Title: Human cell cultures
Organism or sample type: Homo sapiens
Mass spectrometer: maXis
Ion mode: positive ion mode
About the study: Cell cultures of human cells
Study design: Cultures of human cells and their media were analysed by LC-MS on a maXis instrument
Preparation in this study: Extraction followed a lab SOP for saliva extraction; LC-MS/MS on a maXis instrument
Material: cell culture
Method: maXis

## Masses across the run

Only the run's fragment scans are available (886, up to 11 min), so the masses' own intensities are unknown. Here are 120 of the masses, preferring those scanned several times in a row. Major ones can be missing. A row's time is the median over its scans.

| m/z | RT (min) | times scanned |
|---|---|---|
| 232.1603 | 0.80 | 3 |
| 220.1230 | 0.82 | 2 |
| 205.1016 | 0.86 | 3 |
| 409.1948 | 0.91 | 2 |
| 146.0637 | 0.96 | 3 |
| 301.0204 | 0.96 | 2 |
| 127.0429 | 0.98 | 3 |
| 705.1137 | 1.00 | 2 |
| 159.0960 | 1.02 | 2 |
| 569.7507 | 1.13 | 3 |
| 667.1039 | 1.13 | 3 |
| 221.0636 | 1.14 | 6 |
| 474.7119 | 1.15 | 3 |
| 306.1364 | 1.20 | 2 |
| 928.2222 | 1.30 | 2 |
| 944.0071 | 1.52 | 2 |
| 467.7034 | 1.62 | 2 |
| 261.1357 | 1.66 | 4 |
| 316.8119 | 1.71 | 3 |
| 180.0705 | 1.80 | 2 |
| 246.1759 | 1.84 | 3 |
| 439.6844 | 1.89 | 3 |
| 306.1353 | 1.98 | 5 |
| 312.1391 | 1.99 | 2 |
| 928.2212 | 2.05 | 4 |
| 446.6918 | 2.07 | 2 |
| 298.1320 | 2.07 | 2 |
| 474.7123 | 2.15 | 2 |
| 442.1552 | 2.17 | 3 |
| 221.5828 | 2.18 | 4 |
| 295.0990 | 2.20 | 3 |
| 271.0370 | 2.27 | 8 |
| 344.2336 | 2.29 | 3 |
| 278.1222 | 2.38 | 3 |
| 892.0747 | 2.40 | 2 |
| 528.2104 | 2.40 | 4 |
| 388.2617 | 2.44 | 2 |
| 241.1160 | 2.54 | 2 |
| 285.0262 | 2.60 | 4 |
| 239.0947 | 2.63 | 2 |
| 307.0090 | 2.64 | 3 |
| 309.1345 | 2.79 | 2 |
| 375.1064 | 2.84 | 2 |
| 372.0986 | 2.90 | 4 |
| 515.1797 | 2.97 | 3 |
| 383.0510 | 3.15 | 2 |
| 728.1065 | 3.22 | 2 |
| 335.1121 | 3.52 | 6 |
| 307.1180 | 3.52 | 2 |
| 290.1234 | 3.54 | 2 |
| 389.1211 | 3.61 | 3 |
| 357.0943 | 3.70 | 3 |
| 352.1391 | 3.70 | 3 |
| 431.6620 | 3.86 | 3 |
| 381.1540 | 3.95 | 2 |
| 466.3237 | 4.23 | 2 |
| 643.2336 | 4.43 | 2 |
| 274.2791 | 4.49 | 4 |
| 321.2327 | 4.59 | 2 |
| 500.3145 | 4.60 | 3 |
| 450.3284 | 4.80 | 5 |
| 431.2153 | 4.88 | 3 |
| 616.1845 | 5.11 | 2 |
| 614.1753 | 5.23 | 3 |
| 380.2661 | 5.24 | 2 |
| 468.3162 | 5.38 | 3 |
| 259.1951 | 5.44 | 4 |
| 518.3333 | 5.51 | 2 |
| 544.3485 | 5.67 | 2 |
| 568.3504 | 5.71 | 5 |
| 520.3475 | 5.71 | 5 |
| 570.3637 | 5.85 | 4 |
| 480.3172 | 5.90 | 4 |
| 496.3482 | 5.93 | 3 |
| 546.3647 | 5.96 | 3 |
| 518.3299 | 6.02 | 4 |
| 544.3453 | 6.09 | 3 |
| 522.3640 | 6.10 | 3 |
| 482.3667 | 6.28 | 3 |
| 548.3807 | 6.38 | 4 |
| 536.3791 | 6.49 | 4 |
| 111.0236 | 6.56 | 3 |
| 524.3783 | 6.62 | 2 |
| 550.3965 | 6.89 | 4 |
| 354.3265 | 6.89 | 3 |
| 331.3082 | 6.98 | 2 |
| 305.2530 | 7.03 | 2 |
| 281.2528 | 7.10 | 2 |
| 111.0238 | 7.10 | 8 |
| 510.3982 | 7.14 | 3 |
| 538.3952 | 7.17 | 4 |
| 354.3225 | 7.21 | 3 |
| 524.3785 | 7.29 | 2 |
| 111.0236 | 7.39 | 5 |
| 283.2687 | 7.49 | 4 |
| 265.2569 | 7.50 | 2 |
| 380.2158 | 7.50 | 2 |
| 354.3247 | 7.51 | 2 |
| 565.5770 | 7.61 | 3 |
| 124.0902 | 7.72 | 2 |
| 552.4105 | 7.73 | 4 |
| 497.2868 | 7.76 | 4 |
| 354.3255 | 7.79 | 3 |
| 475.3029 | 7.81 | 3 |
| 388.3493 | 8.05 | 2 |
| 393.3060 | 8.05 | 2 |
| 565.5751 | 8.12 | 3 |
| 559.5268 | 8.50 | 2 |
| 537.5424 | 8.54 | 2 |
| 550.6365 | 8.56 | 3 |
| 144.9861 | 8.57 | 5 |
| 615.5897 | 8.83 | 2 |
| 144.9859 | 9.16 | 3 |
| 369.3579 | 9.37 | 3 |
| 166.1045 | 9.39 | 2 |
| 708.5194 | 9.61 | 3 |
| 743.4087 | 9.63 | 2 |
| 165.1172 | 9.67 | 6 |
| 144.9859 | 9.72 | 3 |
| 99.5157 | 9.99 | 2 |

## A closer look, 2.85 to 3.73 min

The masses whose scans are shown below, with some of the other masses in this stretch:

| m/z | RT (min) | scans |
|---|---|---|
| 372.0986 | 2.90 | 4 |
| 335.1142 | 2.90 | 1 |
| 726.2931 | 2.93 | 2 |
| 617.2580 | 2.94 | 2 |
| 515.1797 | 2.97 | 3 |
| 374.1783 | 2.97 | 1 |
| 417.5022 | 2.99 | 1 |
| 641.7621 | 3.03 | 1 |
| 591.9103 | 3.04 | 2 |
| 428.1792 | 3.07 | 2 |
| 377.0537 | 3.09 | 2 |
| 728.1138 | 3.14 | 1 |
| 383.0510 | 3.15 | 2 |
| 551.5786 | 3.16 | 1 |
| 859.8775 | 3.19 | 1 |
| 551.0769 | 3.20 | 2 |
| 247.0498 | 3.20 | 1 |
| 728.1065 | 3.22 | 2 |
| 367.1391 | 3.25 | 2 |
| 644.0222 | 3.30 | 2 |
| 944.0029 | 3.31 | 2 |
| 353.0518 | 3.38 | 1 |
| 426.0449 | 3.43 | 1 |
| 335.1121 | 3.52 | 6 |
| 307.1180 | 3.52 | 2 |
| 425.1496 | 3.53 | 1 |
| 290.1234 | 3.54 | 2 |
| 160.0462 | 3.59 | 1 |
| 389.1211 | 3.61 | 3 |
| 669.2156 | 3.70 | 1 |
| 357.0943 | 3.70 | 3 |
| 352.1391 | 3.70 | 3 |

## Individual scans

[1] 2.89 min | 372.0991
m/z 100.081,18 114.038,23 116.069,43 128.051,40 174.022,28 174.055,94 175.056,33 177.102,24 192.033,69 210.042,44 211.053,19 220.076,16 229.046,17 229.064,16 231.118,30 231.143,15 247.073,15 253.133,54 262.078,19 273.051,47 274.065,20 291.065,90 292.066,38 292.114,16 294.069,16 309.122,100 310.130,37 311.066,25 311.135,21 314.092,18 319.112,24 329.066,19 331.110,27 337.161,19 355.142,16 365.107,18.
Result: Precursor loses C6H10O5 to 210.042, C6H12O6 to 192.033. Fragments with one fitting formula: 116.069 C5H10NO2+. Candidate ion formulas, none certain: C16H19N3NaO4S+ 0.09.

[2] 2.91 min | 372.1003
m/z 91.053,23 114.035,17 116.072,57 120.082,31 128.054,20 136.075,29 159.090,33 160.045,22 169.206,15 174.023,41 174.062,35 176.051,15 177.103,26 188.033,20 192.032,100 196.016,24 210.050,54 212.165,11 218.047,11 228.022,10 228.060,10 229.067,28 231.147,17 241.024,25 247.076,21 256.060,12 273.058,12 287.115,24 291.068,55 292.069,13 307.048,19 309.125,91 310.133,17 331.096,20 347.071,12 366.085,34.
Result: Fragments with one fitting formula: 116.072 C5H10NO2+. Candidate ion formulas, none certain: C16H19N3NaO4S+ 0.12.

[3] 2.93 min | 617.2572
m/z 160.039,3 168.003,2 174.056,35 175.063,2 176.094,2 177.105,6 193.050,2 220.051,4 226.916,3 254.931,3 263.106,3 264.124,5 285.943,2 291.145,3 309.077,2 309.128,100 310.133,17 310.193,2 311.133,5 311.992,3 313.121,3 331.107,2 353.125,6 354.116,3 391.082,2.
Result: Tentative composition C30H41N4O6S2+. A better scan would help confirm this. Estimated probability 0.84.
Annotated peaks: 264.124 = C14H18NO4+; 174.056 = C10H8NO2+

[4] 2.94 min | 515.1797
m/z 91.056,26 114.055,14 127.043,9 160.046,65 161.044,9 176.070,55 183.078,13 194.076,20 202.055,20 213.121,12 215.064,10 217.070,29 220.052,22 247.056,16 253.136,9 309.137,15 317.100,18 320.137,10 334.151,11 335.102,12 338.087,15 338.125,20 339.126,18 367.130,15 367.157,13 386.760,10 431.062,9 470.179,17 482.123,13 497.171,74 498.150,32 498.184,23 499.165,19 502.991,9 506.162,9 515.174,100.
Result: Precursor loses NH3 to 498.150, H2O to 497.171.

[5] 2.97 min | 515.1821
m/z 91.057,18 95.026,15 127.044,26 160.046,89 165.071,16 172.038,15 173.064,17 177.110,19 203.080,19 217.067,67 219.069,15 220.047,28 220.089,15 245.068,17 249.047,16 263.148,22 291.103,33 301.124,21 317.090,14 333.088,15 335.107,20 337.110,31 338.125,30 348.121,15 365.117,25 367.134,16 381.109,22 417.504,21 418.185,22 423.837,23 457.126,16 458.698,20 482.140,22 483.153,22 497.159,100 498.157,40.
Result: Precursor loses NH3 to 498.157, CH4O to 483.153.

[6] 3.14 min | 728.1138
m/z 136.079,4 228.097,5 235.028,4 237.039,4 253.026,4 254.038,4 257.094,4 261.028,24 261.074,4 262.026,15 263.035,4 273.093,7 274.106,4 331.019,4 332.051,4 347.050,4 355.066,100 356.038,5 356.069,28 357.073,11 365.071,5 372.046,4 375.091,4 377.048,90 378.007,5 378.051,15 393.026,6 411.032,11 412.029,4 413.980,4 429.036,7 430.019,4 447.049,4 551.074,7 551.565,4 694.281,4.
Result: Candidate ion formulas, none certain: C32H26NO19+ 0.11.

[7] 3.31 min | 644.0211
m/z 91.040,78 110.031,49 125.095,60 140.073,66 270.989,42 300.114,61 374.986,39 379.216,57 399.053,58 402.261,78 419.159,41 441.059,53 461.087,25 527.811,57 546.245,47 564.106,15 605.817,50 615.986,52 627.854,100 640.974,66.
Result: Precursor loses C2H4 to 615.986. Fragments with one fitting formula: 140.073 C7H10NO2+.

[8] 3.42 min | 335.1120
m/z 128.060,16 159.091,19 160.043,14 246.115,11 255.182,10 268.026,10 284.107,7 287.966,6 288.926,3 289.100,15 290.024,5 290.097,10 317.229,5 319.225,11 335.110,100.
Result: [M+H]+ of C16H18N2O4S; probably Penicillin G, CC1(C)SC2C(NC(=O)Cc3ccccc3)C(=O)N2C1C(=O)O or a near isomer. A better scan would help confirm this. Estimated probability 0.72.
Possible structures for C16H18N2O4S [M+H]+ (probability): Penicillin G, CC1(C)SC2C(NC(=O)Cc3ccccc3)C(=O)N2C1C(=O)O, p=0.42; none of these, p=0.58
Annotated peaks: 335.110 = precursor; 289.100 = C15H17N2O2S+ (CH2O2 lost); 246.115 = C14H16NO3+ (C2H3NOS lost); 160.043 = C6H10NO2S+ (C10H9NO2 lost)

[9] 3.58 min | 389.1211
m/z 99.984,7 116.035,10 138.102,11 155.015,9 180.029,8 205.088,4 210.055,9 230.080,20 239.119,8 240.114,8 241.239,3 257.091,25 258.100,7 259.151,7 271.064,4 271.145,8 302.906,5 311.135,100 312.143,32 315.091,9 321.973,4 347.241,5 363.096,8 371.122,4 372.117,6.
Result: [M+Na]+ of C17H22N2O5S; best candidate, uncertain: COC(=O)C(NC(=O)Cc1ccccc1)C1NC(C(=O)O)C(C)(C)S1. A better scan would help confirm this. Estimated probability 0.64.
Possible structures for C17H22N2O5S [M+Na]+ (probability): COC(=O)C(NC(=O)Cc1ccccc1)C1NC(C(=O)O)C(C)(C)S1, p=0.64; none of these, p=0.36
Annotated peaks: 311.135 = C16H20N2NaO3+ (CH2O2S lost); 116.035 = C4H6NO3+

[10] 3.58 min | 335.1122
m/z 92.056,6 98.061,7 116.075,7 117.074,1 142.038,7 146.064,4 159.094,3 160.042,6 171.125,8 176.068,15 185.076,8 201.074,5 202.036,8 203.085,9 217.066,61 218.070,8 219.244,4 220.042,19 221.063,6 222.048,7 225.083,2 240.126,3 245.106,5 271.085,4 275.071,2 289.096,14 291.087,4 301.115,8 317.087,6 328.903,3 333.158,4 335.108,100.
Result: Tentatively Penicillin G, CC1(C)SC2C(NC(=O)Cc3ccccc3)C(=O)N2C1C(=O)O or a related isomer (C16H18N2O4S, [M+H]+). A better scan would help confirm this. Estimated probability 0.53.
Annotated peaks: 335.108 = precursor; 217.066 = C8H13N2O3S+ (C8H6O lost); 203.085 = C8H15N2O2S+ (C8H4O2 lost); 201.074 = C13H13S+ (C3H6N2O4 lost); 185.076 = C8H13N2OS+ (C8H6O3 lost); 160.042 = C6H10NO2S+ (C10H9NO2 lost); 146.064 = C6H12NOS+ (C10H7NO3 lost); 98.061 = C5H8NO+

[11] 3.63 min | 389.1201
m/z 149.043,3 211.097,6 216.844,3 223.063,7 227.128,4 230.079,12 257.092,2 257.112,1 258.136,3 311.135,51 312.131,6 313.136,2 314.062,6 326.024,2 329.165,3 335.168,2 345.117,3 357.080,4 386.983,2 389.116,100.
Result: [M+Na]+ of C17H22N2O5S; best candidate, uncertain: COC(=O)C(NC(=O)Cc1ccccc1)C1NC(C(=O)O)C(C)(C)S1. Estimated probability 0.65. Likely class: Carboxylic acids and derivatives. A better scan would help confirm this.
Possible structures for C17H22N2O5S [M+Na]+ (probability): COC(=O)C(NC(=O)Cc1ccccc1)C1NC(C(=O)O)C(C)(C)S1, p=0.65; none of these, p=0.35
Annotated peaks: 389.116 = precursor; 312.131 = C15H22NO4S+ (C2NNaO lost); 311.135 = C16H20N2NaO3+ (CH2O2S lost); 258.136 = C12H20NO5+ (C5H2NNaS lost); 230.079 = C11H13NNaO3+ (C6H9NO2S lost)

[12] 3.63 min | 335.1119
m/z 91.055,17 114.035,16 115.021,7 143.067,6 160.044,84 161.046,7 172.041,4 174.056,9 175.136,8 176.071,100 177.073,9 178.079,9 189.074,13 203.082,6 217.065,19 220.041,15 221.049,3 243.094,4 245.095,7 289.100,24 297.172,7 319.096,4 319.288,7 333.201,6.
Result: Tentatively Penicillin G, CC1(C)SC2C(NC(=O)Cc3ccccc3)C(=O)N2C1C(=O)O or a related isomer (C16H18N2O4S, [M+H]+). Estimated probability 0.61.
Possible structures for C16H18N2O4S [M+H]+ (probability): Penicillin G, CC1(C)SC2C(NC(=O)Cc3ccccc3)C(=O)N2C1C(=O)O, p=0.11; none of these, p=0.89
Annotated peaks: 289.100 = C15H17N2O2S+ (CH2O2 lost); 217.065 = C8H13N2O3S+ (C8H6O lost); 203.082 = C11H11N2O2+ (C5H8O2S lost); 189.074 = C12H13S+ (C4H6N2O4 lost); 176.071 = C10H10NO2+ (C6H9NO2S lost); 174.056 = C10H8NO2+ (C6H11NO2S lost); 172.041 = C10H6NO2+ (C6H13NO2S lost); 160.044 = C6H10NO2S+ (C10H9NO2 lost); 115.021 = C5H7OS+; 91.055 = C7H7+

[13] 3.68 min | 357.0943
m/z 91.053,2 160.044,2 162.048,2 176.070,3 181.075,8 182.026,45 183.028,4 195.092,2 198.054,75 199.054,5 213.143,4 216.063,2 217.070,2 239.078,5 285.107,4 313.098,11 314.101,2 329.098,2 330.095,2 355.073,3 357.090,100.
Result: Ion C16H18N2NaO4S+, likely [M+Na]+ of C16H18N2O4S; structure open. Estimated probability 0.73.
Possible structures for C16H18N2O4S [M+Na]+ (probability): Penicillin G, CC1(C)SC2C(NC(=O)Cc3ccccc3)C(=O)N2C1C(=O)O, p=0.24; Cc1ccc(C(=O)NC2C(=O)N3C2SC(C)(C)C3C(=O)O)cc1, p=0.10; none of these, p=0.66
Annotated peaks: 357.090 = precursor; 313.098 = C15H18N2NaO2S+ (CO2 lost)

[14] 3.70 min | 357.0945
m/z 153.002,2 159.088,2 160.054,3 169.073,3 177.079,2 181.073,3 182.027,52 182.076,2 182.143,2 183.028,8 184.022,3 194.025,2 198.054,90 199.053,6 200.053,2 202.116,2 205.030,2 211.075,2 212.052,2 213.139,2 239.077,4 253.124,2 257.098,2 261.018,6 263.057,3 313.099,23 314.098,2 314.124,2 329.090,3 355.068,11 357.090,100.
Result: Ion C16H18N2NaO4S+, likely [M+Na]+ of C16H18N2O4S; structure open. Estimated probability 0.73.
Possible structures for C16H18N2O4S [M+Na]+ (probability): Penicillin G, CC1(C)SC2C(NC(=O)Cc3ccccc3)C(=O)N2C1C(=O)O, p=0.24; Cc1ccc(C(=O)NC2C(=O)N3C2SC(C)(C)C3C(=O)O)cc1, p=0.10; none of these, p=0.66
Annotated peaks: 357.090 = precursor; 313.099 = C15H18N2NaO2S+ (CO2 lost); 261.018 = C11H10NaO4S+ (C5H8N2 lost)

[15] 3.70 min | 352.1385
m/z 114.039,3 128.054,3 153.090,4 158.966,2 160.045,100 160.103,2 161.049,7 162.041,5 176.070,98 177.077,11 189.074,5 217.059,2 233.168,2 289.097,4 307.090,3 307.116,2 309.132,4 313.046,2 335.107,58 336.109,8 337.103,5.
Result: Elutes with scan 13, and together they fit one molecule, C16H18N2O4S, as [M+Na]+ there and [M+NH4]+ here. Tentatively Penicillin G, CC1(C)SC2C(NC(=O)Cc3ccccc3)C(=O)N2C1C(=O)O or a related isomer (C16H18N2O4S, [M+NH4]+). A better scan would help confirm this. Estimated probability 0.52.
Annotated peaks: 335.107 = C16H19N2O4S+ (NH3 lost); 189.074 = C12H13S+ (C4H9N3O4 lost); 176.070 = C10H10NO2+ (C6H12N2O2S lost); 160.045 = C6H10NO2S+ (C10H12N2O2 lost)

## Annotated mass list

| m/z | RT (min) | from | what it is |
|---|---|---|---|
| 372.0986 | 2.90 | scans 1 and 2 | not assigned |
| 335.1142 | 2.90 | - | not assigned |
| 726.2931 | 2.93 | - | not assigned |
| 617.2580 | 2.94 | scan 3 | tentatively C30H41N4O6S2+ |
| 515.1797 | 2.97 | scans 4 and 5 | not assigned |
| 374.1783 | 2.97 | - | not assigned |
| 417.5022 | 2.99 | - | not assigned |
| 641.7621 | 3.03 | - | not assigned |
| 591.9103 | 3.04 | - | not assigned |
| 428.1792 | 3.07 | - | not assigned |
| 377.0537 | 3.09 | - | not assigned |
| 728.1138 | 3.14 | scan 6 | not assigned |
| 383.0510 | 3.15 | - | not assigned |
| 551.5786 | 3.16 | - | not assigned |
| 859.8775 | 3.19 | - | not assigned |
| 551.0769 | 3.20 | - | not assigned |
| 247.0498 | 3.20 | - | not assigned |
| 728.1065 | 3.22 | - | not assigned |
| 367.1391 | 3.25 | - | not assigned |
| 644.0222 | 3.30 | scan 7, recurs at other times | not assigned (perhaps background, or a peak's tail) |
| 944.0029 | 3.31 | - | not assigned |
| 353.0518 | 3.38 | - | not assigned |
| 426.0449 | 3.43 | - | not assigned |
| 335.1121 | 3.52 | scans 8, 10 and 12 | likely Penicillin G or an isomer, C16H18N2O4S [M+H]+ |
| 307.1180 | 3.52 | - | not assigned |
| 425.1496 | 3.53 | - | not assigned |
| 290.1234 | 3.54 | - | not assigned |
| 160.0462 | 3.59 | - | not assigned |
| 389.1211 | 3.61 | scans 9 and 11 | tentatively COC(=O)C(NC(=O)Cc1ccccc1)C1NC(C(=O)O)C(C)(C)S1, C17H22N2O5S [M+Na]+ |
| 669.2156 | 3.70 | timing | probably [2M+H]+ of the molecule that gives 352.1391 (tentatively Penicillin G or an isomer) |
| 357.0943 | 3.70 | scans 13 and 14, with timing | probably [M+Na]+ of the molecule that gives 352.1391 (tentatively Penicillin G or an isomer) |
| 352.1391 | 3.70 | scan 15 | tentatively Penicillin G or an isomer, C16H18N2O4S [M+NH4]+ |

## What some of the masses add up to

- At 3.70 min, 3 masses probably come from one molecule, tentatively Penicillin G or an isomer (C16H18N2O4S): 352.1391 [M+NH4]+, 357.0943 [M+Na]+ and 669.2156 [2M+H]+.